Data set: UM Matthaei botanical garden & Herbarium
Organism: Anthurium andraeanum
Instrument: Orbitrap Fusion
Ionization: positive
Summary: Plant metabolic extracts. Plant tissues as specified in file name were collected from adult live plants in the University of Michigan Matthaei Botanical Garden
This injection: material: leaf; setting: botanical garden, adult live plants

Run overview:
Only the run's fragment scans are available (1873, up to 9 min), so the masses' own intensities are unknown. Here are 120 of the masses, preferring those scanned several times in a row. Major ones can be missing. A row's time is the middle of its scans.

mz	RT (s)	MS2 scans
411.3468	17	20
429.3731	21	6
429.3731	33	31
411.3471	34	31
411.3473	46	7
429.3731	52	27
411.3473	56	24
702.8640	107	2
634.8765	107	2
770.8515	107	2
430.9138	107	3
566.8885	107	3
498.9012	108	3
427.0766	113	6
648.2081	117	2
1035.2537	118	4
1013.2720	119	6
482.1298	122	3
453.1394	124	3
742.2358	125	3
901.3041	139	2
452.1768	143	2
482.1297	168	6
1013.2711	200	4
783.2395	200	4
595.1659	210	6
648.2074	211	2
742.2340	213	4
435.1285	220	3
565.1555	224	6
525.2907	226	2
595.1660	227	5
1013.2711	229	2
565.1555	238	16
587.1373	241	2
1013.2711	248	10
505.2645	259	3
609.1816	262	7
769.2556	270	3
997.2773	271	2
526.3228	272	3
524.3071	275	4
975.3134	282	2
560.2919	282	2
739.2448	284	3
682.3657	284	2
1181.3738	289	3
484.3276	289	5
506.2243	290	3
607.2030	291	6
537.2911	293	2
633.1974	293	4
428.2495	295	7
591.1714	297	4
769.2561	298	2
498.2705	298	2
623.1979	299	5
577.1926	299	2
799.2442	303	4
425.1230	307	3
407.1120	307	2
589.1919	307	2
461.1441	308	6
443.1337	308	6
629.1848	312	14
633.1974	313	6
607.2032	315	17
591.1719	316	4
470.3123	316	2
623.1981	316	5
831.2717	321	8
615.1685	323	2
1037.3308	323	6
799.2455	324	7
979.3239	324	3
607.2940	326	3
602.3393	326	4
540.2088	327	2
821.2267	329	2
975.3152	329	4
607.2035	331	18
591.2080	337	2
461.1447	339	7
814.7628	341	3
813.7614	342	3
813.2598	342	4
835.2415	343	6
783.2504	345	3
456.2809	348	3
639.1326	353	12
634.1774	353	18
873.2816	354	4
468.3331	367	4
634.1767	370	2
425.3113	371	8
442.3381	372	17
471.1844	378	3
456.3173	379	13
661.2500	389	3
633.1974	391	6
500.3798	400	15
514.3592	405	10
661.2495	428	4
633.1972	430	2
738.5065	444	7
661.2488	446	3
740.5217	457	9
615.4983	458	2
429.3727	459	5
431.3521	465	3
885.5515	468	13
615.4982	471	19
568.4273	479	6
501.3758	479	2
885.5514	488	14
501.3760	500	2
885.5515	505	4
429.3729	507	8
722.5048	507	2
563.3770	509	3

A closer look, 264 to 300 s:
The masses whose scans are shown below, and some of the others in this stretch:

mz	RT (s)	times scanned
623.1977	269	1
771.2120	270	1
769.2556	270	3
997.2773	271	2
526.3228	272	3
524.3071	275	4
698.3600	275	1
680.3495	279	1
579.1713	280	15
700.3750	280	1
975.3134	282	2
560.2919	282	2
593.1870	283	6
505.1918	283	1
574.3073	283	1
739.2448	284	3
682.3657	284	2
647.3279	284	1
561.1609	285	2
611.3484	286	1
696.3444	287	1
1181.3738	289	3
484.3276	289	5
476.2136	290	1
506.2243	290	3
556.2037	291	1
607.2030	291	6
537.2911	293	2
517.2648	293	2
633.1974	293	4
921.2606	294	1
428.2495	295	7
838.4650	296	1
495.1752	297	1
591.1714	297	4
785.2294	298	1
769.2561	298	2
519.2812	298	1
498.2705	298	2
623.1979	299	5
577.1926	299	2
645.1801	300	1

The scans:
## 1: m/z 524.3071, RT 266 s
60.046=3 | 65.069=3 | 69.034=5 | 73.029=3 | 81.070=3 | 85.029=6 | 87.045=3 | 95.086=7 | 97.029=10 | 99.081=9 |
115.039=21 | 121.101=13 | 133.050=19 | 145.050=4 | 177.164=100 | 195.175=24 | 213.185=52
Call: Assigned product ions: 213.185 C13H25O2+, 195.175 C13H23O+, 177.164 C13H21+, 133.050 C5H9O4+, 121.101 C9H13+, 115.039 C5H7O3+. Level 3: C24H42O11 | [M+NH4]+ | CC(O)C=CC1C(C)CC(OC2OC(COC3OCC(O)(CO)C3O)C(O)C(O)C2O)CC1(C)C or isomer

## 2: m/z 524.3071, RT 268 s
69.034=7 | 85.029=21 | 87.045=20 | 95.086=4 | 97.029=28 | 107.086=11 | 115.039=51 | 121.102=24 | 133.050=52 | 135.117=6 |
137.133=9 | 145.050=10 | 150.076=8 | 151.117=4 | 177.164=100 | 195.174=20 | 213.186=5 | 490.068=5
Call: Fragments: 177.164 C13H21+, 133.050 C5H9O4+. [M+NH4]+ of C24H42O11; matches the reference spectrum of OC1C(COC2OCC(O)(CO)C2O)OC(OC2CC(C)C(C=CC(C)O)C(C)(C)C2)C(O)C1O. A positional isomer or stereoisomer could give the same spectrum.

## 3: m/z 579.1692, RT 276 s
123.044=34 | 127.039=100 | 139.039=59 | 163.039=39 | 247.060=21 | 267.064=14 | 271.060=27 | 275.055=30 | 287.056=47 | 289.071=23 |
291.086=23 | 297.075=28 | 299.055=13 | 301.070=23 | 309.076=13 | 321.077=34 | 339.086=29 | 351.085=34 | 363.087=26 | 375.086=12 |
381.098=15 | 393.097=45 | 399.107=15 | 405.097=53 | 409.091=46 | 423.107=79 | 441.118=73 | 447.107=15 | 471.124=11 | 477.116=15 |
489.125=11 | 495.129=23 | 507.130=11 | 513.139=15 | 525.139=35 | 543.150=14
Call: Mass differences fit 3 H2O to 525.139, C6H12O6 to 399.107. [M+H]+ of C27H30O14; probably O=c1cc(-c2ccccc2)oc2c(C3OC(CO)C(O)C(O)C3O)c(O)c(C3OC(CO)C(O)C(O)C3O)c(O)c12 or a near isomer. This scan alone may not settle the call.

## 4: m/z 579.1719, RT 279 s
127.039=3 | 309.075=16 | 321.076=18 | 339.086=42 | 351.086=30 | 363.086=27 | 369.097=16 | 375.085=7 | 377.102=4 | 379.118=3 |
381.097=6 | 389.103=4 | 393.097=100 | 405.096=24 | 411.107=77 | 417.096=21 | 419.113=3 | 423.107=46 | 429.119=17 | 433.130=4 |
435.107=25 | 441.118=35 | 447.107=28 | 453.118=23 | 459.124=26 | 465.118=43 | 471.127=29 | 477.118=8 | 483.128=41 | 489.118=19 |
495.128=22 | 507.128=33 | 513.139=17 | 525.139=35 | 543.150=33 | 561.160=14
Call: [M+H]+ of C27H30O14. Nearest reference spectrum 5,7-dihydroxy-2-phenyl-6,8-bis[3,4,5-trihydroxy-6-(hydroxymethyl)oxan-2-yl]chromen-4-one, c12c(O)c(C3OC(CO)C(O)C(O)C3O)c(O)c(C3OC(CO)C(O)C(O)C3O)c1oc(-c1ccccc1)cc2=O; the fit is partial, so an isomer is as likely.

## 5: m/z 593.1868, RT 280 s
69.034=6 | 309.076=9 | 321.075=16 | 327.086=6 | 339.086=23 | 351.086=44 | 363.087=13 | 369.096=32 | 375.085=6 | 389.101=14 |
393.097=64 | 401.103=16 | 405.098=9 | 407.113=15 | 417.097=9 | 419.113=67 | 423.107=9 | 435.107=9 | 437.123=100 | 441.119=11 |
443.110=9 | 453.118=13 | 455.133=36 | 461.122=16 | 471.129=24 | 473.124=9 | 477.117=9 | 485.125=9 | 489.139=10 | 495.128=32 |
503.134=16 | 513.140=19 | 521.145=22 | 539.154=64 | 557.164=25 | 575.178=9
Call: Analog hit: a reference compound | COc1ccc(-c2cc(=O)c3c(O)c(C4OCC(O)C(O)C4O)c(O)c(C4OC(CO)C(O)C(O)C4O)c3o2)cc1 | [M+H]+ | delta +14.0157 | +CH2. That gives C28H32O14 ([M+H]+). Probably one more CH2 (methylated form or homolog); the site is not known. The scaffold is a hypothesis.

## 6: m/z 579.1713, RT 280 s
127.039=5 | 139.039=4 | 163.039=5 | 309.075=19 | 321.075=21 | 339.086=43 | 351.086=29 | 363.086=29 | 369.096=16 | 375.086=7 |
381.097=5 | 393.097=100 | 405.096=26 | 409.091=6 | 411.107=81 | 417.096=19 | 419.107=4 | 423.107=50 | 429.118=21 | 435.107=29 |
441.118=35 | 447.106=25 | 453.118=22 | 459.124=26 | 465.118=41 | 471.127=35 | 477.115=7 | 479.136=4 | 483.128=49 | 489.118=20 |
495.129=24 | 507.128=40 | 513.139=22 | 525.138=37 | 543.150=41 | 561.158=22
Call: Fragments: 483.128 C25H23O10+, 411.107 C22H19O8+, 339.086 C19H15O6+. Level 3: C27H30O14 | [M+H]+ | 5,7-dihydroxy-2-phenyl-6,8-bis[3,4,5-trihydroxy-6-(hydroxymethyl)oxan-2-yl]chromen-4-one or isomer | O=c1cc(-c2ccccc2)oc2c(C3OC(CO)C(O)C(O)C3O)c(O)c(C3OC(CO)C(O)C(O)C3O)c(O)c12

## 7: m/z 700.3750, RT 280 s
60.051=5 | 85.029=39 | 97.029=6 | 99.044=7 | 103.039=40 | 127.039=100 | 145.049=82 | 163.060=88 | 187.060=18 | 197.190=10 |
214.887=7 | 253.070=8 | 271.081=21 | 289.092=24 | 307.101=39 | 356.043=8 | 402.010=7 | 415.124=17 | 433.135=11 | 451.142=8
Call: Tentative composition C31H58NO16+. This ion alone may not settle the call.

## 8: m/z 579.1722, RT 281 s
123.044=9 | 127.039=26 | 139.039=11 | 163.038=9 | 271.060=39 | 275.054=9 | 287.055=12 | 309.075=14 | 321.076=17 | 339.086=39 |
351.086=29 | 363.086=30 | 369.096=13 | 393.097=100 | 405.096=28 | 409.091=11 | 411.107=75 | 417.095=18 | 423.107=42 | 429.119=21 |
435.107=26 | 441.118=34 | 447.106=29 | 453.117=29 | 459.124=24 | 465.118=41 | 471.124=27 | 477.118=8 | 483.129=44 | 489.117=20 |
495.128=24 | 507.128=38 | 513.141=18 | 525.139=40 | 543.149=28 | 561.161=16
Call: Peaks explained: 525.139 C27H25O11+, 483.129 C25H23O10+, 465.118 C25H21O9+, 411.107 C22H19O8+. Tentative: 5,7-dihydroxy-2-phenyl-6,8-bis[3,4,5-trihydroxy-6-(hydroxymethyl)oxan-2-yl]chromen-4-one (C27H30O14, [M+H]+), O=c1cc(-c2ccccc2)oc2c(C3OC(CO)C(O)C(O)C3O)c(O)c(C3OC(CO)C(O)C(O)C3O)c(O)c12, or a close isomer.

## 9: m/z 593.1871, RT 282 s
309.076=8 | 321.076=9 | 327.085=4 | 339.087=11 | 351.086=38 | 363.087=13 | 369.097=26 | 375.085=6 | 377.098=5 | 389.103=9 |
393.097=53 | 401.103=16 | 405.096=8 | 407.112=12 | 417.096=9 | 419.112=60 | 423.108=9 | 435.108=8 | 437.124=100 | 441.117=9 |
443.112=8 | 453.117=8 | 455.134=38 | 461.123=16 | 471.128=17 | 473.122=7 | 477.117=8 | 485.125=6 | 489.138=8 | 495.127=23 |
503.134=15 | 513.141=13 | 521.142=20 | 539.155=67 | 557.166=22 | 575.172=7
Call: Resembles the [M+H]+ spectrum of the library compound (COc1ccc(-c2cc(=O)c3c(O)c(C4OCC(O)C(O)C4O)c(O)c(C4OC(CO)C(O)C(O)C4O)c3o2)cc1, m/z 579.1708); the precursor differs by +CH2. Formula C28H32O14, [M+H]+. Probably one more CH2 (methylated form or homolog); the site is not known. The link is tentative.

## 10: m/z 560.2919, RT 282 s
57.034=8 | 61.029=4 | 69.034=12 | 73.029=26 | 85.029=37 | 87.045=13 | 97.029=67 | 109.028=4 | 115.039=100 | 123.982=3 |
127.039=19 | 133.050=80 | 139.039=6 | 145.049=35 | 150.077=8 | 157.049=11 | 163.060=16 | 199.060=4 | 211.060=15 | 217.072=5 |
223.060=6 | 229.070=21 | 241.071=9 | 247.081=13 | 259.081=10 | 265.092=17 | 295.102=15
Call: Fragments: 145.049 C6H9O4+, 133.050 C5H9O4+, 115.039 C5H7O3+, 97.029 C5H5O2+, 85.029 C4H5O2+, 73.029 C3H5O2+. Ion C23H46NO14+, likely [M+NH4]+ of C23H42O14; structure open. Class: Fatty Acyls.

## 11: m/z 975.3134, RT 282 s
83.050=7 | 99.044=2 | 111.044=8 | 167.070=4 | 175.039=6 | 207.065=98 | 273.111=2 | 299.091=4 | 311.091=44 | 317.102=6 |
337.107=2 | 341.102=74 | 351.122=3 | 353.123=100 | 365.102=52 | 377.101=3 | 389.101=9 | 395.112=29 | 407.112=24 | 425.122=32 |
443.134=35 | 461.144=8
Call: Low-mass fragments fit 111.044 C6H7O2+, 83.050 C5H7O+.

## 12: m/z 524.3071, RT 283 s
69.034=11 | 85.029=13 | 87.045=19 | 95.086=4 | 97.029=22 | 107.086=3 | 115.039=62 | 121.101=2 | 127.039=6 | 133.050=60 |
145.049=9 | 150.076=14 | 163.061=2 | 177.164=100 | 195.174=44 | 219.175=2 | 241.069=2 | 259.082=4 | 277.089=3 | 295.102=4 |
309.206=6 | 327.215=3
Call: Peaks explained: 177.164 C13H21+, 115.039 C5H7O3+. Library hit: CC(O)C=CC1C(C)CC(OC2OC(COC3OCC(O)(CO)C3O)C(O)C(O)C2O)CC1(C)C; C24H42O11; [M+NH4]+. Isomers are not excluded.

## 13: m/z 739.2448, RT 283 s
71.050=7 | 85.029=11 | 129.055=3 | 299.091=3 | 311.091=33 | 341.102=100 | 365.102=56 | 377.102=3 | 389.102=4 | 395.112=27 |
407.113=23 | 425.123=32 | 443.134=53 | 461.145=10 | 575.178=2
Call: Fragments: 443.134 C23H23O9+, 425.123 C23H21O8+, 395.112 C22H19O7+, 365.102 C21H17O6+, 341.102 C19H17O6+, 311.091 C18H15O5+. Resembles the [M+H]+ spectrum of embinin (COc1ccc(-c2cc(=O)c3c(O)c(C4OC(CO)C(O)C(O)C4OC4OC(C)C(O)C(O)C4O)c(OC)cc3o2)cc1, m/z 607.2021); the precursor differs by +C5H8O4. Formula C34H42O18, [M+H]+.

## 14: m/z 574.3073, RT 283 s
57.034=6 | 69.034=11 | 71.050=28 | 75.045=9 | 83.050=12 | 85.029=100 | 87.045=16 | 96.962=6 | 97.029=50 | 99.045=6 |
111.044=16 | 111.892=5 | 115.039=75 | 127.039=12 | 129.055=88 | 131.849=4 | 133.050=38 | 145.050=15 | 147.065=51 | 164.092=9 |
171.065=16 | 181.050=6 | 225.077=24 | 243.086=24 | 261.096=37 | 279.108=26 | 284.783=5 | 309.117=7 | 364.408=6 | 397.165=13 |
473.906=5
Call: Peaks explained: 129.055 C6H9O3+, 85.029 C4H5O2+. Ion C24H48NO14+, likely [M+NH4]+ of C24H44O14; structure open.

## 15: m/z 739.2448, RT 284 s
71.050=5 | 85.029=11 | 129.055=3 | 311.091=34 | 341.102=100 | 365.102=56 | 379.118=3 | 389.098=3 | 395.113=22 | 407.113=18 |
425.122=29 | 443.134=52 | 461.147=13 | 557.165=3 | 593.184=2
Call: Ion C34H43O18+, likely [M+H]+ of C34H42O18; structure open.

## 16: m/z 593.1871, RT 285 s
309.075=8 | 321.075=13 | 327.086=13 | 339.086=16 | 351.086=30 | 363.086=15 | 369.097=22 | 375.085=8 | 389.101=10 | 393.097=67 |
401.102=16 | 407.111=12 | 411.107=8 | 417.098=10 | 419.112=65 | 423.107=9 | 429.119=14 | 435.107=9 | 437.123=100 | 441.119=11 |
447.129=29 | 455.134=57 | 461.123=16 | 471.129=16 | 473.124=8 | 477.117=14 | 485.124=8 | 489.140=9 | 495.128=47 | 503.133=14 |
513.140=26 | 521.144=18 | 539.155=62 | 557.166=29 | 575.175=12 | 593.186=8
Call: Fragments: 539.155 C28H27O11+, 495.128 C26H23O10+, 455.134 C24H23O9+, 351.086 C20H15O6+. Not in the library, but it fragments like a known compound (COc1ccc(-c2cc(=O)c3c(O)c(C4OCC(O)C(O)C4O)c(O)c(C4OC(CO)C(O)C(O)C4O)c3o2)cc1) offset by +14.0157 = +CH2. So [M+H]+ of C28H32O14. Most simply one more CH2 (methylated form or homolog), position undetermined. The formula is firmer than the structure.

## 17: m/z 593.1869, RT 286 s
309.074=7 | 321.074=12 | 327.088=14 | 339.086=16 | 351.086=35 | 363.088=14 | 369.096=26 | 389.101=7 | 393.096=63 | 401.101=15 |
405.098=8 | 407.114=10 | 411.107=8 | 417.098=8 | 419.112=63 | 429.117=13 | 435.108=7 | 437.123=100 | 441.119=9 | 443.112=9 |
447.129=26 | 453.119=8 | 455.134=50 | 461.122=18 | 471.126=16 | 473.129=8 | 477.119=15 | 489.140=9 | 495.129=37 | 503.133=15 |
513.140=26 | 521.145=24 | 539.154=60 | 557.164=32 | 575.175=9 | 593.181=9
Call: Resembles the [M+H]+ spectrum of a known compound (COc1ccc(-c2cc(=O)c3c(O)c(C4OCC(O)C(O)C4O)c(O)c(C4OC(CO)C(O)C(O)C4O)c3o2)cc1, m/z 579.1708); the precursor differs by +CH2. So [M+H]+ of C28H32O14. Reads as one more CH2 (methylated form or homolog). Treat the relationship as a lead only.

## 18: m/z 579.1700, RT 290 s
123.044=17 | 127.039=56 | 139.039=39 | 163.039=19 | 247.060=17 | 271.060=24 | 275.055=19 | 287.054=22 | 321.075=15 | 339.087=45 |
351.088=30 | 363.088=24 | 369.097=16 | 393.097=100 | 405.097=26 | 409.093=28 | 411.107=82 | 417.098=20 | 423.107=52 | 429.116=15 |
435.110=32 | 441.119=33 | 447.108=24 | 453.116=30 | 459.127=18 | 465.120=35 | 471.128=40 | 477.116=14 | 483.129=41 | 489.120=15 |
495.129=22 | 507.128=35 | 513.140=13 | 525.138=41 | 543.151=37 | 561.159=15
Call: Mass differences fit H2O to 561.159, 3 H2O to 525.138. Composition C27H31O14+; not identified further.

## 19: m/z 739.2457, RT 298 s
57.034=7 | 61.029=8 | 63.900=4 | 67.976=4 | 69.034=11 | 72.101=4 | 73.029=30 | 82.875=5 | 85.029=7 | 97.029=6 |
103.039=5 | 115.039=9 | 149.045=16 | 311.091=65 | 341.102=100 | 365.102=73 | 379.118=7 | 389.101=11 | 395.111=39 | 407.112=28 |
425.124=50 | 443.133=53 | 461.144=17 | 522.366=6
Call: Peaks explained: 443.133 C23H23O9+, 365.102 C21H17O6+, 341.102 C19H17O6+, 311.091 C18H15O5+. Ion C34H43O18+, likely [M+H]+ of C34H42O18; structure open. Class: Flavonoids.

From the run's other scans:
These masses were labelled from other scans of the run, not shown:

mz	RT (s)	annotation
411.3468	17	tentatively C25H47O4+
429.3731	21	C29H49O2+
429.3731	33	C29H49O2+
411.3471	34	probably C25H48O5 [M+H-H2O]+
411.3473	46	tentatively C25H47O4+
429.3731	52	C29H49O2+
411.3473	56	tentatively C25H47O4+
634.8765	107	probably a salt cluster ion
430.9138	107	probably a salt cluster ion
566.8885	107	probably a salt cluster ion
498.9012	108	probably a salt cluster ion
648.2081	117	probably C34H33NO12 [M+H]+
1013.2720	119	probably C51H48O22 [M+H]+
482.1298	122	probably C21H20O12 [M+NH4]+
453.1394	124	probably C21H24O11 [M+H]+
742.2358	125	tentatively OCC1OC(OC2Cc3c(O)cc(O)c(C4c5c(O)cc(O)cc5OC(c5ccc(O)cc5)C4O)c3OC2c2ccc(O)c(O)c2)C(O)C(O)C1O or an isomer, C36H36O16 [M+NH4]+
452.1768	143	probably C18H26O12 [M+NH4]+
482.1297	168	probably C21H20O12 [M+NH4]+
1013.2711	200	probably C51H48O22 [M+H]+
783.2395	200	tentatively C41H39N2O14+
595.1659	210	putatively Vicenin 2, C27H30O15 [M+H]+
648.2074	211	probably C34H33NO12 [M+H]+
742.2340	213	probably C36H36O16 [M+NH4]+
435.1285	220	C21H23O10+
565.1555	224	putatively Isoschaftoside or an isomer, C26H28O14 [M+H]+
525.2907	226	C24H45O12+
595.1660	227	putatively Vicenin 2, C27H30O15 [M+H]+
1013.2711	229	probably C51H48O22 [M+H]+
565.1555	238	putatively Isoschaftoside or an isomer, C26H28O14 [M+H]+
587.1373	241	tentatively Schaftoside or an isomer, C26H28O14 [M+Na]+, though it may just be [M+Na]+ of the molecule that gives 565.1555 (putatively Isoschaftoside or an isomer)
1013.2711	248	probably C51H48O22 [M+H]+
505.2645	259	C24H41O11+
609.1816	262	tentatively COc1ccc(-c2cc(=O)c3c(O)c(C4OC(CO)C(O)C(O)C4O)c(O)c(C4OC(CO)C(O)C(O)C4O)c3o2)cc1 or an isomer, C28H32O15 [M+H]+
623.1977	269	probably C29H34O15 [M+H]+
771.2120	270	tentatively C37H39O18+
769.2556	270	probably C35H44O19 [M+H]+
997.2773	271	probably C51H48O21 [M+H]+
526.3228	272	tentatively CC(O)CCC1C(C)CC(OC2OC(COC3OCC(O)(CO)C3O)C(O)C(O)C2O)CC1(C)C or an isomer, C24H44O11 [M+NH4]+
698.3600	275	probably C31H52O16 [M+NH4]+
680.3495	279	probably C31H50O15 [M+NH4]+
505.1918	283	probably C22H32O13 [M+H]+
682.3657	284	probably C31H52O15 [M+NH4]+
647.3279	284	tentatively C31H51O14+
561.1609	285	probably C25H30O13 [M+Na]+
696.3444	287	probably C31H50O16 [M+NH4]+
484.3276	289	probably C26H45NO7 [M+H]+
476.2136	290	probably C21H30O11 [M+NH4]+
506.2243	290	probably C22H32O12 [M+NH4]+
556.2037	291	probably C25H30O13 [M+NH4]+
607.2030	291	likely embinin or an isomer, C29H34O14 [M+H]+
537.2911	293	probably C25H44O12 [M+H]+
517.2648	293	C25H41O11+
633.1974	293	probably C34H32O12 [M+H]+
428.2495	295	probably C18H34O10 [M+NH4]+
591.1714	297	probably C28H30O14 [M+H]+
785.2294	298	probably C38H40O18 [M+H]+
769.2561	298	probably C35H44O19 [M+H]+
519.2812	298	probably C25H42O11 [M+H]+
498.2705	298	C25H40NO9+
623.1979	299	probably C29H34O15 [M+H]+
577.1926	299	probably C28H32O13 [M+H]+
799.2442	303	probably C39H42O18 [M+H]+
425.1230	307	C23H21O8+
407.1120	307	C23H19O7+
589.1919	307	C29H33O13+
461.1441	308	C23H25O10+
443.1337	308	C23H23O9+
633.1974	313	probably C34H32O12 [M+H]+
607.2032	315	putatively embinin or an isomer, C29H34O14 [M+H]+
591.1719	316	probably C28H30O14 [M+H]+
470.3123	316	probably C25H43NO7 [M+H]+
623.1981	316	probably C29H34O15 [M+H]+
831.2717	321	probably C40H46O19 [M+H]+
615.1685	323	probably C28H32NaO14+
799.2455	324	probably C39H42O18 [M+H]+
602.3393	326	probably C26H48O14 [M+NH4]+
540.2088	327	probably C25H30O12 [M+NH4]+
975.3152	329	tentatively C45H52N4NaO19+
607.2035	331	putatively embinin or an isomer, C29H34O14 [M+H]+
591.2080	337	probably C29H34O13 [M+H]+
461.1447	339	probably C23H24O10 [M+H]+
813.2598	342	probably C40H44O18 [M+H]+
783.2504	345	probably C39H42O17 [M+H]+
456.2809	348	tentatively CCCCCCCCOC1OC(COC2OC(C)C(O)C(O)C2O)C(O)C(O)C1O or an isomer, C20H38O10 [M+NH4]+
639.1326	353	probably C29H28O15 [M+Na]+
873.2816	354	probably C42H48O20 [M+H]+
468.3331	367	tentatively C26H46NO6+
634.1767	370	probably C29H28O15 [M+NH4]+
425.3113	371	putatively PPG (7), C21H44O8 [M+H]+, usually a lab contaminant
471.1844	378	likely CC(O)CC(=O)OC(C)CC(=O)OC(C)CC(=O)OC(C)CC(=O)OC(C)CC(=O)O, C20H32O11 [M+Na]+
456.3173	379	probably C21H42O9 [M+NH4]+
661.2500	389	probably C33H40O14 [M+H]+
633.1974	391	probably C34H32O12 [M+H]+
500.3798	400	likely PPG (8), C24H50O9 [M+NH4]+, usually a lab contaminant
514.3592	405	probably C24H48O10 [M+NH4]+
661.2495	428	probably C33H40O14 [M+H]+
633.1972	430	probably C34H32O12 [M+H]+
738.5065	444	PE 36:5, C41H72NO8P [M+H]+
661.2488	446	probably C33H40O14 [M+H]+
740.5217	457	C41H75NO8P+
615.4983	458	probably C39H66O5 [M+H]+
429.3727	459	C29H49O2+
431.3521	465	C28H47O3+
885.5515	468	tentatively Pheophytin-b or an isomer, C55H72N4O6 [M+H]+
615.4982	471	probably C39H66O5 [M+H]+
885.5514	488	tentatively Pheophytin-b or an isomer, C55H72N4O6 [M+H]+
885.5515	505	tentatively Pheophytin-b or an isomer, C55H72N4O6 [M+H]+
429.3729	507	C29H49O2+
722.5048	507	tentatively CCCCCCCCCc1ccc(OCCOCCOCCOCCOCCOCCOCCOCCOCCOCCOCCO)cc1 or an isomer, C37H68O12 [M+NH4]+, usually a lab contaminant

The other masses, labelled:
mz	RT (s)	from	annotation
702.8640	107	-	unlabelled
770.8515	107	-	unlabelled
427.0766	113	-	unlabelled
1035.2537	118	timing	probably [M+Na]+ of the molecule that gives 1013.2720 (C51H48O22)
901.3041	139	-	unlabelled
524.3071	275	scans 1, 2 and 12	putatively CC(O)C=CC1C(C)CC(OC2OC(COC3OCC(O)(CO)C3O)C(O)C(O)C2O)CC1(C)C or an isomer, C24H42O11 [M+NH4]+
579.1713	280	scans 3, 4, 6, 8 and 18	likely O=c1cc(-c2ccccc2)oc2c(C3OC(CO)C(O)C(O)C3O)c(O)c(C3OC(CO)C(O)C(O)C3O)c(O)c12 or an isomer, C27H30O14 [M+H]+
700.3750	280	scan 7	tentatively C31H58NO16+
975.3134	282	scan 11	unlabelled
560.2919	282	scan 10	probably C23H42O14 [M+NH4]+
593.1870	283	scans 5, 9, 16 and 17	probably C28H32O14 [M+H]+
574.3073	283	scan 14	probably C24H44O14 [M+NH4]+
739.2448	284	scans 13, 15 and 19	probably C34H42O18 [M+H]+
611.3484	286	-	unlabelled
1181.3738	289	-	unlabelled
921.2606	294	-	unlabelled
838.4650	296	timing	probably [2M+NH4]+ of the molecule that gives 428.2495 (C18H34O10)
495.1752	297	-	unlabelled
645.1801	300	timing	probably [M+Na]+ of the molecule that gives 623.1979 (C29H34O15)
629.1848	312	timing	probably [M+Na]+ of the molecule that gives 607.2032 (putatively embinin or an isomer)
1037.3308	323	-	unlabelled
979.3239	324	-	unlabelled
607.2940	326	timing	probably [M+Na]+ of the molecule that gives 602.3393 (C26H48O14)
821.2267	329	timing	probably [M+Na]+ of the molecule that gives 799.2455 (C39H42O18)
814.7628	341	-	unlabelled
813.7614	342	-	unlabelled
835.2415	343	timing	probably [M+Na]+ of the molecule that gives 813.2598 (C40H44O18)
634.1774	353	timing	probably [M+NH4]+ of the molecule that gives 639.1326 (C29H28O15)
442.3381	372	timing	probably [M+NH4]+ of the molecule that gives 425.3113 (putatively PPG (7)), usually a lab contaminant
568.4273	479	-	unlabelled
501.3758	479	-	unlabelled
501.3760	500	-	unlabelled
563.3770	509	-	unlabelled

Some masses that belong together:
- At 119 s, 2 masses probably come from one molecule, C51H48O22: 1013.2720 [M+H]+ and 1035.2537 [M+Na]+.
- At 295 s, 2 masses probably come from one molecule, C18H34O10: 428.2495 [M+NH4]+ and 838.4650 [2M+NH4]+.
- At 299 s, 2 masses probably come from one molecule, C29H34O15: 623.1979 [M+H]+ and 645.1801 [M+Na]+.
- At 315 s, 2 masses probably come from one molecule, putatively embinin or an isomer (C29H34O14): 607.2032 [M+H]+ and 629.1848 [M+Na]+.
- At 324 s, 2 masses probably come from one molecule, C39H42O18: 799.2455 [M+H]+ and 821.2267 [M+Na]+.
- At 326 s, 2 masses probably come from one molecule, C26H48O14: 602.3393 [M+NH4]+ and 607.2940 [M+Na]+.
- At 342 s, 2 masses probably come from one molecule, C40H44O18: 813.2598 [M+H]+ and 835.2415 [M+Na]+.
- At 353 s, 2 masses probably come from one molecule, C29H28O15: 639.1326 [M+Na]+ and 634.1774 [M+NH4]+.
- At 371 s, 2 masses probably come from one molecule, putatively PPG (7) (C21H44O8), usually a lab contaminant: 425.3113 [M+H]+ and 442.3381 [M+NH4]+.